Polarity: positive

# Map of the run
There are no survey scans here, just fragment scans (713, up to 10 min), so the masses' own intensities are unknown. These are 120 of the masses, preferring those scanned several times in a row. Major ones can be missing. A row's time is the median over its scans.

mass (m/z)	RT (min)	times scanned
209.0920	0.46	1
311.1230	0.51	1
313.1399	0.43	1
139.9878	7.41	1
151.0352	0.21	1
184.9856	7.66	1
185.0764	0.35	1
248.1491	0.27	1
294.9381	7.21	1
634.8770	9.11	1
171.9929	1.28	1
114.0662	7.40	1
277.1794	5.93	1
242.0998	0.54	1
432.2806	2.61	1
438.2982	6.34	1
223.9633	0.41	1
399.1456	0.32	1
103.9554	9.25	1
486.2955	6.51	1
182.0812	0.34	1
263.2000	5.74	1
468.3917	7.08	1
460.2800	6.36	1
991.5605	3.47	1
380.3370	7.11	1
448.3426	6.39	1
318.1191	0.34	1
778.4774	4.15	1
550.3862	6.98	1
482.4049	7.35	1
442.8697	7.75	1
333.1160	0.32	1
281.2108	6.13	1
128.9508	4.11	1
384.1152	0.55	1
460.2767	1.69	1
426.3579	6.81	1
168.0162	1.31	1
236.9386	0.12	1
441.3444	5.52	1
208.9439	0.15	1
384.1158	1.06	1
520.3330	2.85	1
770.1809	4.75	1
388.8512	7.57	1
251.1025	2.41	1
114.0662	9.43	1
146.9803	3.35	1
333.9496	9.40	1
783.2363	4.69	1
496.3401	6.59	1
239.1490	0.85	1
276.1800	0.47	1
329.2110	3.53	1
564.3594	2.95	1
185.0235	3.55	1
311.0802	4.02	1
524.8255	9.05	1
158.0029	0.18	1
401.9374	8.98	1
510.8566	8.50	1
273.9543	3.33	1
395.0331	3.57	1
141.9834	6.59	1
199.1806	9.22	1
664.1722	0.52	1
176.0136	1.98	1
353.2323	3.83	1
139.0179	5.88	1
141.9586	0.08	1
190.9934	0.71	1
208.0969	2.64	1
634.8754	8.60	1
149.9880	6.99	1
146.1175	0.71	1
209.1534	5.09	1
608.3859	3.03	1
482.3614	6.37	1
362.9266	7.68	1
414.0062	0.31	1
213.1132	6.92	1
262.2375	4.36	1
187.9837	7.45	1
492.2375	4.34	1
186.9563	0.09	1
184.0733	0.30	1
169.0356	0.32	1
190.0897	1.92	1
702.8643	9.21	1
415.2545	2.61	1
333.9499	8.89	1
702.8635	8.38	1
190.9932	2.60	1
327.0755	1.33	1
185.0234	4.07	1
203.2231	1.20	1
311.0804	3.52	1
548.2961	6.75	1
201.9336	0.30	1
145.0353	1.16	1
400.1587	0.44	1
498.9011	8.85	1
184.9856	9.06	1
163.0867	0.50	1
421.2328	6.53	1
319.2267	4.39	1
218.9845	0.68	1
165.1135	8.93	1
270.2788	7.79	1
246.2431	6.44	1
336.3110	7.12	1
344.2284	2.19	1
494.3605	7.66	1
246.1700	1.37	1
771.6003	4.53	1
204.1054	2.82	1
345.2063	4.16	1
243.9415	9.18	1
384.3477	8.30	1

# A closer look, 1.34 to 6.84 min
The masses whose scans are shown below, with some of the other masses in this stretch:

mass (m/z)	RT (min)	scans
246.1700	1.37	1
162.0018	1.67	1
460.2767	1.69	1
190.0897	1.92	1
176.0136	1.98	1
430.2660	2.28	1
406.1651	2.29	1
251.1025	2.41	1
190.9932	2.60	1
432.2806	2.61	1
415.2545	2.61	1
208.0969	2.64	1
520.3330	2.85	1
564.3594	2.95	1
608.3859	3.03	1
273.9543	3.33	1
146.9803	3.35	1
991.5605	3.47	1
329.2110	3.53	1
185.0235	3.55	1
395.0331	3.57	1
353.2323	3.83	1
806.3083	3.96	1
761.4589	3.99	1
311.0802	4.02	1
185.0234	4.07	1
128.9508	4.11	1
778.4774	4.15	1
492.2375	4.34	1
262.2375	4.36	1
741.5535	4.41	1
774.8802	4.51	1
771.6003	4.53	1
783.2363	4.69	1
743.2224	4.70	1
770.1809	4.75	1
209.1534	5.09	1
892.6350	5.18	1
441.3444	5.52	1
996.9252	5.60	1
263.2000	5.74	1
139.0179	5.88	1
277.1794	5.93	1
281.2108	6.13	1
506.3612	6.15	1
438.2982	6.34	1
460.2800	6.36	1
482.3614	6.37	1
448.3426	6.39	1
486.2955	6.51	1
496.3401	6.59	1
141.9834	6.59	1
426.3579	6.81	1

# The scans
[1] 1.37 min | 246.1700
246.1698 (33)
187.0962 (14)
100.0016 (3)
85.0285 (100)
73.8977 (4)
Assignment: Ion formula C12H24NO4+; adduct and structure open. Estimated probability 0.97.
Peak formulas, by exact mass:
246.1698 C12H24NO4+ (precursor)
187.0962 C9H15O4+ (C3H9N lost)
85.0285 C4H5O2+ (C8H19NO2 lost)

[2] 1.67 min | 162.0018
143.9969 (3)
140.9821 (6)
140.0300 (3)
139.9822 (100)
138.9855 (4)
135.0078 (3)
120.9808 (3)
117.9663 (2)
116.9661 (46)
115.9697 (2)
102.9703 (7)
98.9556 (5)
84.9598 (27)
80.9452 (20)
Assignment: Reads as inorganic or metal-containing ion. Estimated probability 0.80.

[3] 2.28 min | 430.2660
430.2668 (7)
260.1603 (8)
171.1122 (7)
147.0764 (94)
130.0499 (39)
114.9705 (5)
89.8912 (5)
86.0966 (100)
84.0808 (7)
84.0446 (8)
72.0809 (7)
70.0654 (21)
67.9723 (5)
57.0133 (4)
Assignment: Likely formula C19H35N5O6 ([M+H]+, ion C19H36N5O6+). Estimated probability 0.97.
Peak formulas, by exact mass:
430.2668 C19H36N5O6+ (precursor)
260.1603 C11H22N3O4+ (C8H14N2O2 lost)
171.1122 C8H15N2O2+
147.0764 C5H11N2O3+
130.0499 C5H8NO3+
86.0966 C5H12N+
84.0808 C5H10N+
84.0446 C4H6NO+
72.0809 C4H10N+
70.0654 C4H8N+

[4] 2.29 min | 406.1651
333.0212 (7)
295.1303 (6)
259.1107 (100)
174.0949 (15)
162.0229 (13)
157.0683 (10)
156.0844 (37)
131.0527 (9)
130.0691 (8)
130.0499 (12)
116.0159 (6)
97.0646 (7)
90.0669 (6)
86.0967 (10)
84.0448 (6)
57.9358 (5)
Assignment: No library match. No formula scored well. Fragments with one fitting formula: 130.0499 C5H8NO3+, 97.0646 C6H9O+, 86.0967 C5H12N+, 84.0448 C4H6NO+.

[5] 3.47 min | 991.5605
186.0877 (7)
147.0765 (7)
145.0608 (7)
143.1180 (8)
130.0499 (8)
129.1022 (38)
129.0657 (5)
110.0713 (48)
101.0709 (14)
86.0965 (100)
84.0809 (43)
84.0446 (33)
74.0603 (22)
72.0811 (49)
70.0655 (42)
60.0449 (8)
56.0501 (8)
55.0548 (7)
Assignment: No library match. No formula scored well. Fragments with one fitting formula: 147.0765 C5H11N2O3+, 145.0608 C5H9N2O3+, 143.1180 C7H15N2O+, 130.0499 C5H8NO3+, 129.1022 C6H13N2O+, 129.0657 C5H9N2O2+, 110.0713 C5H8N3+, 101.0709 C4H9N2O+, 86.0965 C5H12N+, 84.0809 C5H10N+, 84.0446 C4H6NO+, 74.0603 C3H8NO+, 72.0811 C4H10N+, 70.0655 C4H8N+, 60.0449 C2H6NO+, 56.0501 C3H6N+, 55.0548 C4H7+. Possible markers: 110.0713 (histidine immonium), 86.0965 (leucine or isoleucine immonium), 84.0809 (lysine or pipecolate immonium).

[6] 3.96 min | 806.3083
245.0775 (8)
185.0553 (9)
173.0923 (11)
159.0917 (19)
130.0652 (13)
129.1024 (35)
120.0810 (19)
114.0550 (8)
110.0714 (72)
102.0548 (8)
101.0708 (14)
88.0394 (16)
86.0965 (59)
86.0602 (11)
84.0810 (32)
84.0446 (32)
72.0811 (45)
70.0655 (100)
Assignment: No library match. No formula scored well. Fragments with one fitting formula: 173.0923 C7H13N2O3+, 159.0917 C10H11N2+, 130.0652 C9H8N+, 129.1024 C6H13N2O+, 120.0810 C8H10N+, 114.0550 C5H8NO2+, 110.0714 C5H8N3+, 102.0548 C4H8NO2+, 101.0708 C4H9N2O+, 88.0394 C3H6NO2+, 86.0965 C5H12N+, 86.0602 C4H8NO+, 84.0810 C5H10N+, 84.0446 C4H6NO+, 72.0811 C4H10N+, 70.0655 C4H8N+. Possible markers: 159.0917 (tryptophan immonium), 120.0810 (phenylalanine immonium), 110.0714 (histidine immonium).

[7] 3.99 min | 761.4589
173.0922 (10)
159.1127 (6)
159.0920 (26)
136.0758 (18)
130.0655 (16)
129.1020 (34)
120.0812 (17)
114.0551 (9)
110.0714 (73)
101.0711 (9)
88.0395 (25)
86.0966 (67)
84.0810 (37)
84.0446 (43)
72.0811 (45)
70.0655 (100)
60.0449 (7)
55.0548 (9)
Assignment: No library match. No formula scored well. Fragments with one fitting formula: 173.0922 C7H13N2O3+, 159.1127 C7H15N2O2+, 159.0920 C10H11N2+, 136.0758 C8H10NO+, 130.0655 C9H8N+, 129.1020 C6H13N2O+, 120.0812 C8H10N+, 114.0551 C5H8NO2+, 110.0714 C5H8N3+, 101.0711 C4H9N2O+, 88.0395 C3H6NO2+, 86.0966 C5H12N+, 84.0810 C5H10N+, 84.0446 C4H6NO+, 72.0811 C4H10N+, 70.0655 C4H8N+, 60.0449 C2H6NO+, 55.0548 C4H7+. Possible markers: 159.0920 (tryptophan immonium), 136.0758 (tyrosine immonium), 130.0655 (indole methylene).

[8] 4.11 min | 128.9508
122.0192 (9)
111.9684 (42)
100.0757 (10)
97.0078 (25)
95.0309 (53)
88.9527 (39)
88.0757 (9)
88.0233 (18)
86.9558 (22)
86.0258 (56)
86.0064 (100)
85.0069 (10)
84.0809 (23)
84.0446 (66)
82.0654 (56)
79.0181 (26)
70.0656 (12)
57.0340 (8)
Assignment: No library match. No formula scored well.

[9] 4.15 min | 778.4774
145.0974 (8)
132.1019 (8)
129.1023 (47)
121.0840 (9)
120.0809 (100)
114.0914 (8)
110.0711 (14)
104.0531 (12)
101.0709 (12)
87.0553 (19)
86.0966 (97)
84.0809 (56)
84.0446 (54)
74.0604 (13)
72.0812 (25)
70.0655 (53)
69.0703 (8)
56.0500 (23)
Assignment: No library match. No formula scored well. Fragments with one fitting formula: 145.0974 C6H13N2O2+, 132.1019 C6H14NO2+, 129.1023 C6H13N2O+, 120.0809 C8H10N+, 114.0914 C6H12NO+, 110.0711 C5H8N3+, 101.0709 C4H9N2O+, 87.0553 C3H7N2O+, 86.0966 C5H12N+, 84.0809 C5H10N+, 84.0446 C4H6NO+, 74.0604 C3H8NO+, 72.0812 C4H10N+, 70.0655 C4H8N+, 69.0703 C5H9+, 56.0500 C3H6N+. Possible markers: 120.0809 (phenylalanine immonium), 86.0966 (leucine or isoleucine immonium), 84.0809 (lysine or pipecolate immonium).

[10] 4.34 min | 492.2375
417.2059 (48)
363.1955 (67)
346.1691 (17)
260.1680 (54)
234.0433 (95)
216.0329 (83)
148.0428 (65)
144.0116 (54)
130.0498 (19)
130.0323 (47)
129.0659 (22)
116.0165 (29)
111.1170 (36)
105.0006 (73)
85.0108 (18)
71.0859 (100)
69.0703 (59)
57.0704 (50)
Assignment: Likely formula C21H37N3O8S ([M+H]+, ion C21H38N3O8S+). Estimated probability 0.92.
Chance of each structure for C21H37N3O8S [M+H]+:
CCCCCCCCOC(=O)CCSCC(NC(=O)CCC(N)C(=O)O)C(=O)NCC(=O)O (in silico), p=11%
CCCCC(CC)COC(=O)CCSCC(NC(=O)CCC(N)C(=O)O)C(=O)NCC(=O)O (in silico), p=6%
none of these, p=83%
Peak formulas, by exact mass:
417.2059 C19H33N2O6S+ (C2H5NO2 lost)
363.1955 C16H31N2O5S+ (C5H7NO3 lost)
346.1691 C16H28NO5S+ (C5H10N2O3 lost)
260.1680 C13H26NO2S+
234.0433 C8H12NO5S+
216.0329 C8H10NO4S+
148.0428 C5H10NO2S+
144.0116 C5H6NO2S+
130.0498 C5H8NO3+
130.0323 C5H8NOS+
129.0659 C5H9N2O2+
116.0165 C4H6NOS+
111.1170 C8H15+
105.0006 C3H5O2S+
85.0108 C4H5S+
71.0859 C5H11+
69.0703 C5H9+
57.0704 C4H9+

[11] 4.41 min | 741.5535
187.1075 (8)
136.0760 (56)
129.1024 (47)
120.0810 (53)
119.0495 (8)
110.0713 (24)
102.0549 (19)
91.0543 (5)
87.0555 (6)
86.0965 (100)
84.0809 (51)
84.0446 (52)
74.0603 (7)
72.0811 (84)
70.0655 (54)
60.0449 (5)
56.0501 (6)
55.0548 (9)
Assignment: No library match. No formula scored well. Fragments with one fitting formula: 136.0760 C8H10NO+, 129.1024 C6H13N2O+, 120.0810 C8H10N+, 110.0713 C5H8N3+, 102.0549 C4H8NO2+, 91.0543 C7H7+, 87.0555 C3H7N2O+, 86.0965 C5H12N+, 84.0809 C5H10N+, 84.0446 C4H6NO+, 74.0603 C3H8NO+, 72.0811 C4H10N+, 70.0655 C4H8N+, 60.0449 C2H6NO+, 56.0501 C3H6N+, 55.0548 C4H7+. Possible markers: 136.0760 (tyrosine immonium), 120.0810 (phenylalanine immonium), 110.0713 (histidine immonium).

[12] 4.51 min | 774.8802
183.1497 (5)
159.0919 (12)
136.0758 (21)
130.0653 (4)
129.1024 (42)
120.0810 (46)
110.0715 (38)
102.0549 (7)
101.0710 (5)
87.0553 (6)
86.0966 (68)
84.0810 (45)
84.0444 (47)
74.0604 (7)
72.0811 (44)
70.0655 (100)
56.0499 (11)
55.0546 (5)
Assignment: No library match. No formula scored well. Fragments with one fitting formula: 159.0919 C10H11N2+, 136.0758 C8H10NO+, 129.1024 C6H13N2O+, 120.0810 C8H10N+, 110.0715 C5H8N3+, 102.0549 C4H8NO2+, 87.0553 C3H7N2O+, 86.0966 C5H12N+, 84.0810 C5H10N+, 84.0444 C4H6NO+, 74.0604 C3H8NO+, 72.0811 C4H10N+, 70.0655 C4H8N+, 56.0499 C3H6N+, 55.0546 C4H7+. Possible markers: 136.0758 (tyrosine immonium), 120.0810 (phenylalanine immonium), 110.0715 (histidine immonium).

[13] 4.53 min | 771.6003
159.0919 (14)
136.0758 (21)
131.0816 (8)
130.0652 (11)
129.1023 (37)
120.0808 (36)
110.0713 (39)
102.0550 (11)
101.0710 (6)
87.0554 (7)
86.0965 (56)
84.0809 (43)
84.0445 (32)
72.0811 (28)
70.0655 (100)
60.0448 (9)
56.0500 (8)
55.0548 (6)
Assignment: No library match. No formula scored well. Fragments with one fitting formula: 159.0919 C10H11N2+, 136.0758 C8H10NO+, 131.0816 C5H11N2O2+, 130.0652 C9H8N+, 129.1023 C6H13N2O+, 120.0808 C8H10N+, 110.0713 C5H8N3+, 102.0550 C4H8NO2+, 101.0710 C4H9N2O+, 87.0554 C3H7N2O+, 86.0965 C5H12N+, 84.0809 C5H10N+, 84.0445 C4H6NO+, 72.0811 C4H10N+, 70.0655 C4H8N+, 60.0448 C2H6NO+, 56.0500 C3H6N+, 55.0548 C4H7+. Possible markers: 136.0758 (tyrosine immonium), 120.0808 (phenylalanine immonium), 110.0713 (histidine immonium).

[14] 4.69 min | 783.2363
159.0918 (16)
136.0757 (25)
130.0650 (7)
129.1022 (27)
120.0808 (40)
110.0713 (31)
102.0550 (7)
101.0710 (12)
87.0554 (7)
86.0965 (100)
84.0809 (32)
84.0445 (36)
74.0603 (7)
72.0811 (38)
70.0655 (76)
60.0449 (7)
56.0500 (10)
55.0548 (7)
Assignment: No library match. No formula scored well. Fragments with one fitting formula: 159.0918 C10H11N2+, 136.0757 C8H10NO+, 130.0650 C9H8N+, 129.1022 C6H13N2O+, 120.0808 C8H10N+, 110.0713 C5H8N3+, 102.0550 C4H8NO2+, 101.0710 C4H9N2O+, 87.0554 C3H7N2O+, 86.0965 C5H12N+, 84.0809 C5H10N+, 84.0445 C4H6NO+, 74.0603 C3H8NO+, 72.0811 C4H10N+, 70.0655 C4H8N+, 60.0449 C2H6NO+, 56.0500 C3H6N+, 55.0548 C4H7+. Possible markers: 159.0918 (tryptophan immonium), 136.0757 (tyrosine immonium), 120.0808 (phenylalanine immonium).

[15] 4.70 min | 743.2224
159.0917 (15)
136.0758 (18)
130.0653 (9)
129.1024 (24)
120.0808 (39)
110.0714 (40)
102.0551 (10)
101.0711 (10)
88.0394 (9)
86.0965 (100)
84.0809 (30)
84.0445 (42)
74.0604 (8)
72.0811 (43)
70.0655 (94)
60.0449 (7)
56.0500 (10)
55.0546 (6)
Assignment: Formula only (level 4): ion C23H44N4O21P+; adduct uncertain.
Peak formulas, by exact mass:
159.0917 C10H11N2+
136.0758 C8H10NO+
130.0653 C9H8N+
129.1024 C6H13N2O+
120.0808 C8H10N+
110.0714 C5H8N3+
102.0551 C4H8NO2+
101.0711 C4H9N2O+
88.0394 C3H6NO2+
86.0965 C5H12N+
84.0809 C5H10N+
84.0445 C4H6NO+
74.0604 C3H8NO+
72.0811 C4H10N+
70.0655 C4H8N+
60.0449 C2H6NO+
56.0500 C3H6N+
55.0546 C4H7+

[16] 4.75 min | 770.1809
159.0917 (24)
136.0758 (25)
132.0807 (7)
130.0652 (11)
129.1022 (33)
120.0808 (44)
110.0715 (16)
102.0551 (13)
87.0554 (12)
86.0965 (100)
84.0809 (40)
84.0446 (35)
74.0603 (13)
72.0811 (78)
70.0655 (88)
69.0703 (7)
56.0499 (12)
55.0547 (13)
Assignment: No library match. No formula scored well. Fragments with one fitting formula: 159.0917 C10H11N2+, 136.0758 C8H10NO+, 132.0807 C9H10N+, 130.0652 C9H8N+, 129.1022 C6H13N2O+, 120.0808 C8H10N+, 110.0715 C5H8N3+, 102.0551 C4H8NO2+, 87.0554 C3H7N2O+, 86.0965 C5H12N+, 84.0809 C5H10N+, 84.0446 C4H6NO+, 74.0603 C3H8NO+, 72.0811 C4H10N+, 70.0655 C4H8N+, 69.0703 C5H9+, 56.0499 C3H6N+, 55.0547 C4H7+. Possible markers: 159.0917 (tryptophan immonium), 136.0758 (tyrosine immonium), 120.0808 (phenylalanine immonium).

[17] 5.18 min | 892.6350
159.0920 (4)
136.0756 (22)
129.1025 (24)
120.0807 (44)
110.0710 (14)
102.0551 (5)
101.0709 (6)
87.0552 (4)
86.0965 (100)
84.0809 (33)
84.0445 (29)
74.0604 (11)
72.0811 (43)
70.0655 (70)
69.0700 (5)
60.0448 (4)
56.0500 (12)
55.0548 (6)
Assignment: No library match. No formula scored well. Fragments with one fitting formula: 136.0756 C8H10NO+, 129.1025 C6H13N2O+, 120.0807 C8H10N+, 110.0710 C5H8N3+, 102.0551 C4H8NO2+, 101.0709 C4H9N2O+, 86.0965 C5H12N+, 84.0809 C5H10N+, 84.0445 C4H6NO+, 74.0604 C3H8NO+, 72.0811 C4H10N+, 70.0655 C4H8N+, 69.0700 C5H9+, 56.0500 C3H6N+, 55.0548 C4H7+. Possible markers: 136.0756 (tyrosine immonium), 120.0807 (phenylalanine immonium), 86.0965 (leucine or isoleucine immonium).

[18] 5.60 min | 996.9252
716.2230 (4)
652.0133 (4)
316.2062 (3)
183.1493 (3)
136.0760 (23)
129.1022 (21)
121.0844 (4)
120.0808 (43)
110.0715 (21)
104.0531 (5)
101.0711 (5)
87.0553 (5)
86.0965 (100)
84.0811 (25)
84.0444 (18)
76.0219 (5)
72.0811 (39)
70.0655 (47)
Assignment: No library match. No formula scored well. Fragments with one fitting formula: 136.0760 C8H10NO+, 129.1022 C6H13N2O+, 120.0808 C8H10N+, 110.0715 C5H8N3+, 101.0711 C4H9N2O+, 86.0965 C5H12N+, 84.0811 C5H10N+, 84.0444 C4H6NO+, 72.0811 C4H10N+, 70.0655 C4H8N+. Possible markers: 136.0760 (tyrosine immonium), 120.0808 (phenylalanine immonium), 110.0715 (histidine immonium).

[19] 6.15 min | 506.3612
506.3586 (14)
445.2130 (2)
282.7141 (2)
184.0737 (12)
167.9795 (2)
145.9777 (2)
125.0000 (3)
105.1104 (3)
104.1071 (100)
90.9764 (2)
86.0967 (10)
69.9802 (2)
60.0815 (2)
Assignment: Probably LPC O-18:2, C26H52NO6P, as [M+H]+. Estimated probability 0.78.
Peak formulas, by exact mass:
506.3586 C26H53NO6P+ (precursor)
184.0737 C5H15NO4P+
104.1071 C5H14NO+
86.0967 C5H12N+

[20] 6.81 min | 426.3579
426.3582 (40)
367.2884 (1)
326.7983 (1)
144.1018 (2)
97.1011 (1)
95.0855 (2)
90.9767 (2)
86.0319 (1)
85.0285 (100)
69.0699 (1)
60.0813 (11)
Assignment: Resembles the [M+H]+ spectrum of CAR 16:0 (m/z 400.3421); the precursor differs by +C2H2. That gives C25H47NO4 ([M+H]+). Probably C2H2 more (two carbons and a double bond); the site is not known.
Peak formulas, by exact mass:
426.3582 C25H48NO4+ (precursor)
144.1018 C7H14NO2+
97.1011 C7H13+
95.0855 C7H11+
85.0285 C4H5O2+
69.0699 C5H9+
60.0813 C3H10N+

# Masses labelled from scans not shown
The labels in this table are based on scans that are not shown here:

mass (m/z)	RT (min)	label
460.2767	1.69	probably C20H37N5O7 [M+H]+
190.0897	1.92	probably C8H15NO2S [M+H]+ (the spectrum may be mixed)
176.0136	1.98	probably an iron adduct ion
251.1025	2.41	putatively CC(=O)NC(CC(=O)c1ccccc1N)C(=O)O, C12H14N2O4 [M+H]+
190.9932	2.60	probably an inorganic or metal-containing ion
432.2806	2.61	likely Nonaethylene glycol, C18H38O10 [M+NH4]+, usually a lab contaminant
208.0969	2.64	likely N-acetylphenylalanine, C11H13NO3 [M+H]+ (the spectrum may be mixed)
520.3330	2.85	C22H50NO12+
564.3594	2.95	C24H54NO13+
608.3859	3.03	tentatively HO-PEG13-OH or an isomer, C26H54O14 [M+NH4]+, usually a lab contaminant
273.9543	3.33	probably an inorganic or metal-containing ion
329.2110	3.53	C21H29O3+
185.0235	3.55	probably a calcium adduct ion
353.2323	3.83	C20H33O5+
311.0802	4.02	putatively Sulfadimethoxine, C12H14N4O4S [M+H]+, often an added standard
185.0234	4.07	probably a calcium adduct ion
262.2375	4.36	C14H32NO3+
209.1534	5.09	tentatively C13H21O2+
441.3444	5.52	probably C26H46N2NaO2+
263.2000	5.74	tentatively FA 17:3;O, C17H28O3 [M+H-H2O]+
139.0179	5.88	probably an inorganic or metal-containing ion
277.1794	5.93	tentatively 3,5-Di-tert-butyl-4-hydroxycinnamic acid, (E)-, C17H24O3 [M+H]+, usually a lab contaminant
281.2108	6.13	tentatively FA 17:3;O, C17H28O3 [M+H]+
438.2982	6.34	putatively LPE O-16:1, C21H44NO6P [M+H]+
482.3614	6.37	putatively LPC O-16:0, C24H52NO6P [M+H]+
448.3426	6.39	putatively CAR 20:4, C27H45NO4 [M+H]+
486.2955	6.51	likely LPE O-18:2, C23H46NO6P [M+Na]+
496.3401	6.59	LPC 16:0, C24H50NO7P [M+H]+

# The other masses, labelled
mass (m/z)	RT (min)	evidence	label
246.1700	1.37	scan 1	C12H24NO4+
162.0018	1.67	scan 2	probably an inorganic or metal-containing ion
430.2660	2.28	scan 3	probably C19H35N5O6 [M+H]+
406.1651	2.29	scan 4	unassigned
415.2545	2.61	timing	probably [M+H]+ of the molecule that gives 432.2806 (likely Nonaethylene glycol), usually a lab contaminant
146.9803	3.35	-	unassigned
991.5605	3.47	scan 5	unassigned
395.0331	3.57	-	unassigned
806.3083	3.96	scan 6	unassigned
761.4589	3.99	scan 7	unassigned
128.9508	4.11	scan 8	unassigned
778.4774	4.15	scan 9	unassigned
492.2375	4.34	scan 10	probably C21H37N3O8S [M+H]+
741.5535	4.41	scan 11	unassigned
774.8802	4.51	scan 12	unassigned
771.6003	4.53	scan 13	unassigned
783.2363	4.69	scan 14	unassigned
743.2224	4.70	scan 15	C23H44N4O21P+
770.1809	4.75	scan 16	unassigned
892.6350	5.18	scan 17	unassigned
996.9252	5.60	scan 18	unassigned
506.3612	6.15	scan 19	likely LPC O-18:2, C26H52NO6P [M+H]+
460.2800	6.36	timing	probably [M+Na]+ of the molecule that gives 438.2982 (putatively LPE O-16:1)
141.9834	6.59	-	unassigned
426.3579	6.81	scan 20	probably C25H47NO4 [M+H]+

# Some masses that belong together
- At 2.61 min, 2 masses probably come from one molecule, likely Nonaethylene glycol (C18H38O10), usually a lab contaminant: 432.2806 [M+NH4]+ and 415.2545 [M+H]+.
- At 6.34 min, 2 masses probably come from one molecule, putatively LPE O-16:1 (C21H44NO6P): 438.2982 [M+H]+ and 460.2800 [M+Na]+.